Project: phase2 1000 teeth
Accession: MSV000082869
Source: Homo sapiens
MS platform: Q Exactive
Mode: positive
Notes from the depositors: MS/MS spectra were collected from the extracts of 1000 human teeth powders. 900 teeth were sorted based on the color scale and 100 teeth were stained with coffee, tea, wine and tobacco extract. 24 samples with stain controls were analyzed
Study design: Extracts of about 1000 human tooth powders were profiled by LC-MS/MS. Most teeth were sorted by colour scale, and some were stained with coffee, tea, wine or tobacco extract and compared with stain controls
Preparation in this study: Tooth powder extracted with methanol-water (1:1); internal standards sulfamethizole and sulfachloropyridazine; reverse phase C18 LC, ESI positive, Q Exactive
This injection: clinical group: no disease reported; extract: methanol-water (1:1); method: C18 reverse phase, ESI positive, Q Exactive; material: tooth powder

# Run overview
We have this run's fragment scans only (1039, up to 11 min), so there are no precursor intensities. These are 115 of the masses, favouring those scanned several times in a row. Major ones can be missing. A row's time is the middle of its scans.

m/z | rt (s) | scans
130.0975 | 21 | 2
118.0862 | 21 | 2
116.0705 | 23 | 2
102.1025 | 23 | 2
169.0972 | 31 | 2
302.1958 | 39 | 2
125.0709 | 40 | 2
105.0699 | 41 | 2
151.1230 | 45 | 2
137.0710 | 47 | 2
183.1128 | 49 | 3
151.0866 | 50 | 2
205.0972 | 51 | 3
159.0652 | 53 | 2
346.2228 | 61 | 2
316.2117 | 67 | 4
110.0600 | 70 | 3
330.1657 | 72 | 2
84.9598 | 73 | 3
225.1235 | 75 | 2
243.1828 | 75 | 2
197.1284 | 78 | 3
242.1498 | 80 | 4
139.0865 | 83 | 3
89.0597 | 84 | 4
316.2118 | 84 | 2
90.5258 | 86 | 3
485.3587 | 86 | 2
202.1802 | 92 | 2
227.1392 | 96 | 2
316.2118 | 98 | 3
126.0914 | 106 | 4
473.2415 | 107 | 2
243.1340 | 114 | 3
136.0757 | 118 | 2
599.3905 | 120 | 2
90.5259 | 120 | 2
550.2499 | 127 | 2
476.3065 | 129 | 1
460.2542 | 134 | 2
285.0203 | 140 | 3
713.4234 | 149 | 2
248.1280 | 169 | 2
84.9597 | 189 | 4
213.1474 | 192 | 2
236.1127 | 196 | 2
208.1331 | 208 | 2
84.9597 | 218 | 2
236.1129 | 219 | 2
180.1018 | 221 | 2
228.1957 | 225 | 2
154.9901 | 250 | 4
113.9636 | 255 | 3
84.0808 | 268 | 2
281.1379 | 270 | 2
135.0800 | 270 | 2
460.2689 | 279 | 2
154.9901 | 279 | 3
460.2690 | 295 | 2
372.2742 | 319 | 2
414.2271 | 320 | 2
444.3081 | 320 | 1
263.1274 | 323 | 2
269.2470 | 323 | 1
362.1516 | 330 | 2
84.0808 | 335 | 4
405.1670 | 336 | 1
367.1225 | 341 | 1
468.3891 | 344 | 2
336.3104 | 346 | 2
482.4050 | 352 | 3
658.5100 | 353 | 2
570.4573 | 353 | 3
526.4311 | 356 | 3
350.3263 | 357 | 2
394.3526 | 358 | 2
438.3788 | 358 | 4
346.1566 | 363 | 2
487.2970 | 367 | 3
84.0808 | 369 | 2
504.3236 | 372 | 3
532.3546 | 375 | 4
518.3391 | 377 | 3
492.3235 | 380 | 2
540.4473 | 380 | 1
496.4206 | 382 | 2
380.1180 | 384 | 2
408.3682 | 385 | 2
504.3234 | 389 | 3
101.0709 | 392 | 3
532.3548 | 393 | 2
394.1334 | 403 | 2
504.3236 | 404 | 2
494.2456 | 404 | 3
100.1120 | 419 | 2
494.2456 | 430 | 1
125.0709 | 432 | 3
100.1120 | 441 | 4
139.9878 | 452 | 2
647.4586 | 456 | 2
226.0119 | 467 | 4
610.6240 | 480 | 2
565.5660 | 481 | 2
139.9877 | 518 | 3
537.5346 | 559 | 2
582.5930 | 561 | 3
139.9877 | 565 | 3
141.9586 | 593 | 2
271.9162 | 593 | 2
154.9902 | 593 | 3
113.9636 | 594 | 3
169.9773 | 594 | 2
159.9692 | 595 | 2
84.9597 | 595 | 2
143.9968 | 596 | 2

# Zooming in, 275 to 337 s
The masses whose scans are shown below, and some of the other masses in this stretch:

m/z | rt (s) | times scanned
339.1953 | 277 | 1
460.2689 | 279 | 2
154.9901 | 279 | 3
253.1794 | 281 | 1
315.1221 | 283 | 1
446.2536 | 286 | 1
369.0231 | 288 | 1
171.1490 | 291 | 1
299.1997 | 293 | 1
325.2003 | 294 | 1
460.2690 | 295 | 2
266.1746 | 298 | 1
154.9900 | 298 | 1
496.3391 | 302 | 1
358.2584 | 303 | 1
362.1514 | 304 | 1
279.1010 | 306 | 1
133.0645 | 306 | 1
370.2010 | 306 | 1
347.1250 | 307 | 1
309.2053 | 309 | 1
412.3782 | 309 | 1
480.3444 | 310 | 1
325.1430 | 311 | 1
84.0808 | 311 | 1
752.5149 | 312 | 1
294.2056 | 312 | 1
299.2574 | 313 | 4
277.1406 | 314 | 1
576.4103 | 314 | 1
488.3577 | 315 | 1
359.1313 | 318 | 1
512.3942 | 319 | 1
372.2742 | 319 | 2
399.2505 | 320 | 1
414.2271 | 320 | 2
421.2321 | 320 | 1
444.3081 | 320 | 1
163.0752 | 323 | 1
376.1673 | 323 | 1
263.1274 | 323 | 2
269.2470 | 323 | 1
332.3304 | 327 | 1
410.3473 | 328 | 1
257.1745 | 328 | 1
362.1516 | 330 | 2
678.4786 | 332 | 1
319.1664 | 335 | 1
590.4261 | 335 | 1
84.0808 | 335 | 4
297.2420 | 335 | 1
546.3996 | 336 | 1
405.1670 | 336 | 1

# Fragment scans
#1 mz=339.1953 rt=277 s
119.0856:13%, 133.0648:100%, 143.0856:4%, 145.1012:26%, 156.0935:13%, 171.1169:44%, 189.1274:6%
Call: The ion is C22H27O3+. Confidence 1.00. Likely class: Benzene and substituted derivatives.
Peaks:
189.1274 C13H17O+
171.1169 C13H15+
156.0935 C12H12+•
145.1012 C11H13+
143.0856 C11H11+
133.0648 C9H9O+
119.0856 C9H11+

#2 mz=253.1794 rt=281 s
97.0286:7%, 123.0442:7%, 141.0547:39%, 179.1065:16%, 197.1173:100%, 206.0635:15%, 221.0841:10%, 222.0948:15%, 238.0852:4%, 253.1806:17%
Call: C15H25O3+; most likely C15H24O3 as [M+H]+. No structure assigned. Confidence 0.92.
Peaks:
253.1806 C15H25O3+ precursor
197.1173 C11H17O3+ loss of C4H8
179.1065 C11H15O2+ loss of C4H10O
141.0547 C7H9O3+
123.0442 C7H7O2+
97.0286 C5H5O2+

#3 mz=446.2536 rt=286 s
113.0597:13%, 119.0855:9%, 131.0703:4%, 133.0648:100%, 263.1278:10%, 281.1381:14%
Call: C25H36NO6+; most likely C25H32O6 as [M+NH4]+. No structure assigned. Confidence 0.92.
Peaks:
281.1381 C15H21O5+
263.1278 C15H19O4+
133.0648 C9H9O+
131.0703 C6H11O3+
119.0855 C9H11+
113.0597 C6H9O2+
Candidates for C25H32O6 [M+NH4]+, with the chance of each:
0.18 Cc1ccc(C2OC3COC(c4ccc(C(C)C)cc4)OC3C(C(O)CO)O2)cc1C
0.10 Cc1ccc(C2OCC3OC(c4ccc(C(C)C)cc4)OC(C(O)CO)C3O2)cc1C
0.05 Cc1ccc(C2OC(C(O)CO)C3OC(c4ccc(C)c(C)c4)OC(C)C3O2)cc1C
0.67 none of these

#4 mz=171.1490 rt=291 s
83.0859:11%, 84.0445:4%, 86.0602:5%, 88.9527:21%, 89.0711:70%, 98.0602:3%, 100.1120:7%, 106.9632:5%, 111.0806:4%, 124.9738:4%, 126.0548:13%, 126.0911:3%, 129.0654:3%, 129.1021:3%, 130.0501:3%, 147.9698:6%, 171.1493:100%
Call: C9H19N2O+; most likely C9H18N2O as [M+H]+. No structure assigned. Confidence 0.92.
Peaks:
171.1493 C9H19N2O+ precursor
129.1021 C6H13N2O+ loss of C3H6
126.0911 C7H12NO+ loss of C2H7N
111.0806 C7H11O+ loss of C2H8N2
100.1120 C6H14N+ loss of C3H5NO
98.0602 C5H8NO+ loss of C4H11N
89.0711 C3H9N2O+ loss of C6H10
86.0602 C4H8NO+ loss of C5H11N
84.0445 C4H6NO+ loss of C5H13N
83.0859 C6H11+ loss of C3H8N2O
Candidates for C9H18N2O [M+H]+, with the chance of each:
0.14 2-amino-N-cyclohexylpropanamide, CC(N)C(=O)NC1CCCCC1
0.06 1-Cyclohexyl-3-ethylurea, CCNC(=O)NC1CCCCC1
0.80 none of these

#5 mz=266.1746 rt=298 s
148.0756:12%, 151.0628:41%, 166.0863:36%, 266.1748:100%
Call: C15H24NO3+; most likely C15H23NO3 as [M+H]+. No structure assigned. Confidence 1.00. Likely class: Benzene and substituted derivatives.
Peaks:
266.1748 C15H24NO3+ precursor
166.0863 C9H12NO2+
151.0628 C8H9NO2+•
148.0756 C9H10NO+
Candidates for C15H23NO3 [M+H]+, with the chance of each:
0.46 2-butoxyethyl 4-(dimethylamino)benzoate, CCCCOCCOC(=O)c1ccc(N(C)C)cc1
0.23 6-hydroxyhexyl 4-(dimethylamino)benzoate, CN(C)c1ccc(C(=O)OCCCCCCO)cc1
0.31 none of these

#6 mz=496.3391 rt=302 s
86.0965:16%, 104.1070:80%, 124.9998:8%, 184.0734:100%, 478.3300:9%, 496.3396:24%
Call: lysophosphatidylcholine; LPC 16:0; C24H50NO7P; [M+H]+.
Peaks:
496.3396 C24H51NO7P+ precursor
478.3300 C24H49NO6P+ loss of H2O
184.0734 C5H15NO4P+
124.9998 C2H6O4P+
104.1070 C5H14NO+
86.0965 C5H12N+

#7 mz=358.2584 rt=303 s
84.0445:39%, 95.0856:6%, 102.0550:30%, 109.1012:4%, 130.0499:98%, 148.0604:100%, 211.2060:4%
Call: Level 2: C19H35NO5 | [M+H]+ | O=C(O)C(CCC(=O)O)NC(=O)CCCCCCCCCCCCC Branching and double-bond position are not determined by this spectrum.
Peaks:
211.2060 C14H27O+
148.0604 C5H10NO4+
130.0499 C5H8NO3+
109.1012 C8H13+
102.0550 C4H8NO2+
95.0856 C7H11+
84.0445 C4H6NO+

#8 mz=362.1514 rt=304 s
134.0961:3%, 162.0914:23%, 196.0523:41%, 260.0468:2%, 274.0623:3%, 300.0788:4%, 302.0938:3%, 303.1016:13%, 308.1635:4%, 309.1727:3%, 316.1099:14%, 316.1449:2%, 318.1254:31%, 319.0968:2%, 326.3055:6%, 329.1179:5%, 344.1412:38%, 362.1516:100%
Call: C20H25ClNO3+; most likely C20H24ClNO3 as [M+H]+. No structure assigned. Confidence 0.92.
Peaks:
362.1516 C20H25ClNO3+ precursor
344.1412 C20H23ClNO2+ loss of H2O
329.1179 C19H20ClNO2+•
318.1254 C18H21ClNO2+ loss of C2H4O
316.1449 C19H23ClNO+ loss of CH2O2
316.1099 C18H19ClNO2+ loss of C2H6O
308.1635 C20H22NO2+
303.1016 C17H18ClNO2+•
302.0938 C17H17ClNO2+ loss of C3H8O
300.0788 C17H15ClNO2+
274.0623 C15H13ClNO2+ loss of C5H12O
260.0468 C14H11ClNO2+
196.0523 C10H11ClNO+
162.0914 C10H12NO+
134.0961 C9H12N+

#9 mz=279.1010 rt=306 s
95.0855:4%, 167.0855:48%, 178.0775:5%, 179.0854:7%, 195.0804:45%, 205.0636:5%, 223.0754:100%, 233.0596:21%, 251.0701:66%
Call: C18H15O3+; most likely C18H14O3 as [M+H]+. No structure assigned. Confidence 0.95.
Peaks:
251.0701 C16H11O3+ loss of C2H4
233.0596 C16H9O2+ loss of C2H6O
223.0754 C15H11O2+ loss of C3H4O
195.0804 C14H11O+ loss of C4H4O2
179.0854 C14H11+
167.0855 C13H11+
Candidates for C18H14O3 [M+H]+, with the chance of each:
0.34 2-ethoxy-3-phenylnaphthalene-1,4-dione, CCOC1=C(c2ccccc2)C(=O)c2ccccc2C1=O
0.12 2-ethoxy-6-phenylnaphthalene-1,4-dione, CCOC1=CC(=O)c2cc(-c3ccccc3)ccc2C1=O
0.05 2-(4-ethoxyphenyl)naphthalene-1,4-dione, CCOc1ccc(C2=CC(=O)c3ccccc3C2=O)cc1
0.03 2-ethoxy-5-phenylnaphthalene-1,4-dione, CCOC1=CC(=O)c2c(cccc2-c2ccccc2)C1=O
0.46 none of these

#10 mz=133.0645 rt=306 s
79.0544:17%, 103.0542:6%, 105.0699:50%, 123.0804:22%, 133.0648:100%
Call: The ion is C9H9O+. Confidence 1.00. Likely class: Benzene and substituted derivatives.
Peaks:
133.0648 C9H9O+ precursor
105.0699 C8H9+ loss of CO
103.0542 C8H7+ loss of CH2O
79.0544 C6H7+ loss of C3H2O

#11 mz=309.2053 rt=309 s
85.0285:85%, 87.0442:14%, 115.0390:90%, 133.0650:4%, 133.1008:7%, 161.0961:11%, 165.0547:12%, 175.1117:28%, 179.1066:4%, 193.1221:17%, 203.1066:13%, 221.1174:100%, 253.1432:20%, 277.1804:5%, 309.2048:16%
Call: The ion is C18H29O4+. Confidence 0.97.
Peaks:
309.2048 C18H29O4+ precursor
277.1804 C17H25O3+ loss of CH4O
253.1432 C14H21O4+ loss of C4H8
221.1174 C13H17O3+ loss of C5H12O
193.1221 C12H17O2+
179.1066 C11H15O2+
175.1117 C12H15O+
165.0547 C9H9O3+
161.0961 C11H13O+
133.1008 C10H13+
133.0650 C9H9O+
115.0390 C5H7O3+
87.0442 C4H7O2+
85.0285 C4H5O2+

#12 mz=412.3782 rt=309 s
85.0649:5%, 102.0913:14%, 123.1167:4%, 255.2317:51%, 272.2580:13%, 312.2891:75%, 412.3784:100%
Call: C25H50NO3+; most likely C25H49NO3 as [M+H]+. No structure assigned. Confidence 0.90. Likely class: Fatty Acyls.
Peaks:
412.3784 C25H50NO3+ precursor
312.2891 C19H38NO2+
272.2580 C16H34NO2+
255.2317 C16H31O2+
123.1167 C9H15+
102.0913 C5H12NO+
85.0649 C5H9O+
Candidates for C25H49NO3 [M+H]+, with the chance of each:
0.18 CCCCCCCCCCCCCC(=O)OCCN1C(C)(C)CC(O)CC1(C)C (in silico)
0.82 none of these

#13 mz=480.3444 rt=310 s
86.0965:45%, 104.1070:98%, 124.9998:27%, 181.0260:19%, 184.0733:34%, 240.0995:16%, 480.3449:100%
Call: The ion is C24H51NO6P+. Confidence 1.00. Likely class: Glycerophospholipids.
Peaks:
480.3449 C24H51NO6P+ precursor
240.0995 C8H19NO5P+
184.0733 C5H15NO4P+
181.0260 C5H10O5P+
124.9998 C2H6O4P+
104.1070 C5H14NO+
86.0965 C5H12N+

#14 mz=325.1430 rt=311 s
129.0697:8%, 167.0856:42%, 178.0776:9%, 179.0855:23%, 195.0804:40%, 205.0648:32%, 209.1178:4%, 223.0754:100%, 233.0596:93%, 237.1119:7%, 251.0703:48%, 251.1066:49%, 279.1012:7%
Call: The ion is C20H21O4+. Confidence 0.99.
Peaks:
279.1012 C18H15O3+ loss of C2H6O
251.1066 C17H15O2+ loss of C3H6O2
251.0703 C16H11O3+ loss of C4H10O
237.1119 C13H17O4+ loss of C7H4
223.0754 C15H11O2+
209.1178 C12H17O3+
205.0648 C15H9O+
195.0804 C14H11O+
179.0855 C14H11+
167.0856 C13H11+
129.0697 C10H9+

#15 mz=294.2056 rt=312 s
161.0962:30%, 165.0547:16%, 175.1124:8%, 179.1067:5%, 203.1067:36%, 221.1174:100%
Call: The ion is C17H28NO3+. Confidence 1.00. Likely class: Benzene and substituted derivatives.
Peaks:
221.1174 C13H17O3+ loss of C4H11N
179.1067 C11H15O2+
175.1124 C12H15O+
165.0547 C9H9O3+
161.0962 C11H13O+

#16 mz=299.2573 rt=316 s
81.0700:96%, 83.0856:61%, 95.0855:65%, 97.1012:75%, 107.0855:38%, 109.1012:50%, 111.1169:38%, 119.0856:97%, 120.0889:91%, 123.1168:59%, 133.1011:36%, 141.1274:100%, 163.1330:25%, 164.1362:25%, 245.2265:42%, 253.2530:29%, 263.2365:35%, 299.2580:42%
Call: The ion is C18H35O3+. Confidence 0.99.
Peaks:
299.2580 C18H35O3+ precursor
263.2365 C18H31O+ loss of 2 H2O
253.2530 C17H33O+ loss of CH2O2
245.2265 C18H29+ loss of 3 H2O
163.1330 C8H19O3+
141.1274 C9H17O+
133.1011 C10H13+
123.1168 C9H15+
119.0856 C9H11+
111.1169 C8H15+
109.1012 C8H13+
107.0855 C8H11+
97.1012 C7H13+
95.0855 C7H11+
83.0856 C6H11+
81.0700 C6H9+

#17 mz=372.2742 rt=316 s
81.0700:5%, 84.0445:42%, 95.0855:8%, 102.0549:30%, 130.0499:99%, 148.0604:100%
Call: C20H38NO5+; most likely C20H37NO5 as [M+H]+. No structure assigned. Confidence 1.00. Likely class: Carboxylic acids and derivatives.
Peaks:
148.0604 C5H10NO4+
130.0499 C5H8NO3+
102.0549 C4H8NO2+
95.0855 C7H11+
84.0445 C4H6NO+
81.0700 C6H9+
Candidates for C20H37NO5 [M+H]+, with the chance of each:
0.10 2-(pentadecanoylamino)pentanedioic acid, CCCCCCCCCCCCCCC(=O)NC(CCC(=O)O)C(=O)O (in silico)
0.90 none of these

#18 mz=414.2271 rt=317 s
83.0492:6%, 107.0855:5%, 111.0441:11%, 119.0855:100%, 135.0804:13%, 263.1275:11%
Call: The ion is C24H32NO5+. Confidence 0.96.
Peaks:
263.1275 C15H19O4+
135.0804 C9H11O+
119.0855 C9H11+
111.0441 C6H7O2+
107.0855 C8H11+
83.0492 C5H7O+

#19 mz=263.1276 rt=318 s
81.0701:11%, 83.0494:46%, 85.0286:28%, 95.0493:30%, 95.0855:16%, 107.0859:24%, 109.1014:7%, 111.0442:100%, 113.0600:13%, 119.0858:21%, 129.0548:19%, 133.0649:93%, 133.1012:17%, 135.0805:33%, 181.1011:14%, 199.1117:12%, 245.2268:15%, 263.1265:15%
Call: The ion is C15H19O4+. Confidence 0.99.
Peaks:
263.1265 C15H19O4+ precursor
199.1117 C14H15O+ loss of CH2O2 + H2O
181.1011 C14H13+
135.0805 C9H11O+
133.1012 C10H13+
133.0649 C9H9O+
129.0548 C6H9O3+
119.0858 C9H11+
113.0600 C6H9O2+
111.0442 C6H7O2+
109.1014 C8H13+
107.0859 C8H11+
95.0855 C7H11+
95.0493 C6H7O+
85.0286 C4H5O2+
83.0494 C5H7O+
81.0701 C6H9+

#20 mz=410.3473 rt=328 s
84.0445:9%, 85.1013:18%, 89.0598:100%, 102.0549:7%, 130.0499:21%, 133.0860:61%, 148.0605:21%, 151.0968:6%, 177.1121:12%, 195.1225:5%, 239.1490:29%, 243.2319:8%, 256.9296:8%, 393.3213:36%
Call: The ion is C21H48NO6+. Confidence 1.00. Likely class: Organooxygen compounds.
Peaks:
393.3213 C21H45O6+ loss of NH3
239.1490 C10H23O6+
195.1225 C8H19O5+
151.0968 C6H15O4+
85.1013 C6H13+

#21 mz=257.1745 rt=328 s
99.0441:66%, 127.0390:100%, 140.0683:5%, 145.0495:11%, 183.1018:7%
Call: C14H25O4+; most likely C14H24O4 as [M+H]+. No structure assigned. Confidence 0.98.
Peaks:
183.1018 C10H15O3+ loss of C4H10O
145.0495 C6H9O4+
127.0390 C6H7O3+
99.0441 C5H7O2+

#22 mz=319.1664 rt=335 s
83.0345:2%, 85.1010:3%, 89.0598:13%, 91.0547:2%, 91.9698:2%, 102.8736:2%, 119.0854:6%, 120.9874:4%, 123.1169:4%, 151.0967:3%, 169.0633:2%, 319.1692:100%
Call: The ion is C20H24NaO2+. This ion alone may not settle the call. Confidence 0.91.
Peaks:
319.1692 C20H24NaO2+ precursor
169.0633 C10H10NaO+
123.1169 C9H15+
119.0854 C9H11+
91.0547 C7H7+
85.1010 C6H13+

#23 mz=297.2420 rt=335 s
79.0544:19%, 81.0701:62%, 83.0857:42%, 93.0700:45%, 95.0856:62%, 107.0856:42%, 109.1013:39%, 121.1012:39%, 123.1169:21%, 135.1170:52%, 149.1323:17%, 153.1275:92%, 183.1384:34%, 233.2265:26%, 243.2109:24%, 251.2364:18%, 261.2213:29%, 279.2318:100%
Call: C18H32O3, [M+H]+: FA 18:2;O or an isomer (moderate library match). Belongs to fatty acid.
Peaks:
279.2318 C18H31O2+ loss of H2O
261.2213 C18H29O+ loss of 2 H2O
251.2364 C17H31O+ loss of CH2O2
243.2109 C18H27+ loss of 3 H2O
233.2265 C17H29+ loss of CH2O2 + H2O
153.1275 C10H17O+
149.1323 C11H17+
135.1170 C10H15+
123.1169 C9H15+
121.1012 C9H13+
109.1013 C8H13+
107.0856 C8H11+
95.0856 C7H11+
93.0700 C7H9+
83.0857 C6H11+
81.0701 C6H9+
79.0544 C6H7+

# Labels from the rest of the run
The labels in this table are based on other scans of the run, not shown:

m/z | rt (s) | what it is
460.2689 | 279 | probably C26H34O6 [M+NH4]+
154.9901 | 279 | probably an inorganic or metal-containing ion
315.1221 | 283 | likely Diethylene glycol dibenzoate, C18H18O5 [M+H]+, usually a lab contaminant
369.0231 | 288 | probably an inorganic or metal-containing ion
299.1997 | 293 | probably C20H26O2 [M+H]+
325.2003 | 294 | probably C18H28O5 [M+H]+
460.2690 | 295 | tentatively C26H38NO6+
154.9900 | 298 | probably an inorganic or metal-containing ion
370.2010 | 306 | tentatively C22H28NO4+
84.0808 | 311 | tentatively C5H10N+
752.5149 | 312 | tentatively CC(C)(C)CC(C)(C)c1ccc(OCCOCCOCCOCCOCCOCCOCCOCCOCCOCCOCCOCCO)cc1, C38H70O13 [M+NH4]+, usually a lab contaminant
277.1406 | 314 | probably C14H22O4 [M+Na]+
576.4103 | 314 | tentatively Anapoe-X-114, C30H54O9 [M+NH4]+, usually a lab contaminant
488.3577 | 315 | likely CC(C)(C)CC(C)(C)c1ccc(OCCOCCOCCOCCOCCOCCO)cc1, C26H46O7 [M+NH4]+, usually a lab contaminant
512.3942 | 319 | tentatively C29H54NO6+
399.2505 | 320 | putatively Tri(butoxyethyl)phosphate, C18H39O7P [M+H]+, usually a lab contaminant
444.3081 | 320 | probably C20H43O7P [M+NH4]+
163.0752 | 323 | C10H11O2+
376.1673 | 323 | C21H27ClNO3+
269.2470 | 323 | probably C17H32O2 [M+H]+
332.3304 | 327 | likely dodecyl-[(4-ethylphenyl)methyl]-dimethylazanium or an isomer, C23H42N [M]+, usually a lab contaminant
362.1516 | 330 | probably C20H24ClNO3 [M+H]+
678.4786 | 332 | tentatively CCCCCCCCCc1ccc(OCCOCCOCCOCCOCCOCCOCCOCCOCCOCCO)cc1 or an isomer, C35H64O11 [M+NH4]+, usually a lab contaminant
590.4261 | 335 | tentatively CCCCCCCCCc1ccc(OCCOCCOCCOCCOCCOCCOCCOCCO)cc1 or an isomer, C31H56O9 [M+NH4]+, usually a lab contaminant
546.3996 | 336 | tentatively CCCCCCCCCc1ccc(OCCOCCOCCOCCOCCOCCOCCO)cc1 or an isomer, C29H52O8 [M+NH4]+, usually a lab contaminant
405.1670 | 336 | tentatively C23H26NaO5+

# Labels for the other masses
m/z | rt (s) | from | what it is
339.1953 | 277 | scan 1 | C22H27O3+
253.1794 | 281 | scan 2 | probably C15H24O3 [M+H]+
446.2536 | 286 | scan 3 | probably C25H32O6 [M+NH4]+
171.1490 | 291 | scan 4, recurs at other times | probably C9H18N2O [M+H]+ (perhaps background, or a peak's tail)
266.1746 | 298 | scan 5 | probably C15H23NO3 [M+H]+
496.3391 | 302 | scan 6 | LPC 16:0, C24H50NO7P [M+H]+
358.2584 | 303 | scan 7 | putatively CCCCCCCCCCCCCC(=O)NC(CCC(=O)O)C(=O)O or an isomer, C19H35NO5 [M+H]+
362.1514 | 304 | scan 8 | probably C20H24ClNO3 [M+H]+
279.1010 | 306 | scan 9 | probably C18H14O3 [M+H]+
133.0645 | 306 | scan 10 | C9H9O+
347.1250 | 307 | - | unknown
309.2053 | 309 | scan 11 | C18H29O4+
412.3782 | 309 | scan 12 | probably C25H49NO3 [M+H]+
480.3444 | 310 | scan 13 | C24H51NO6P+
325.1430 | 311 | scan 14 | C20H21O4+
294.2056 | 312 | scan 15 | C17H28NO3+
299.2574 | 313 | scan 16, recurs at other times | C18H35O3+ (perhaps background, or a peak's tail)
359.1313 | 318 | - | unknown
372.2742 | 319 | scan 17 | probably C20H37NO5 [M+H]+
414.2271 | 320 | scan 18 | C24H32NO5+
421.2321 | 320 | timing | probably [M+Na]+ of the molecule that gives 399.2505 (putatively Tri(butoxyethyl)phosphate), usually a lab contaminant
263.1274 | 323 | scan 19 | C15H19O4+
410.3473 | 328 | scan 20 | C21H48NO6+
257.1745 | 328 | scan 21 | probably C14H24O4 [M+H]+
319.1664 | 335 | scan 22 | probably C20H24NaO2+
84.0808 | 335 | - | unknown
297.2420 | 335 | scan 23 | tentatively FA 18:2;O or an isomer, C18H32O3 [M+H]+

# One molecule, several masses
- At 320 s, 2 masses probably come from one molecule, putatively Tri(butoxyethyl)phosphate (C18H39O7P), usually a lab contaminant: 399.2505 [M+H]+ and 421.2321 [M+Na]+.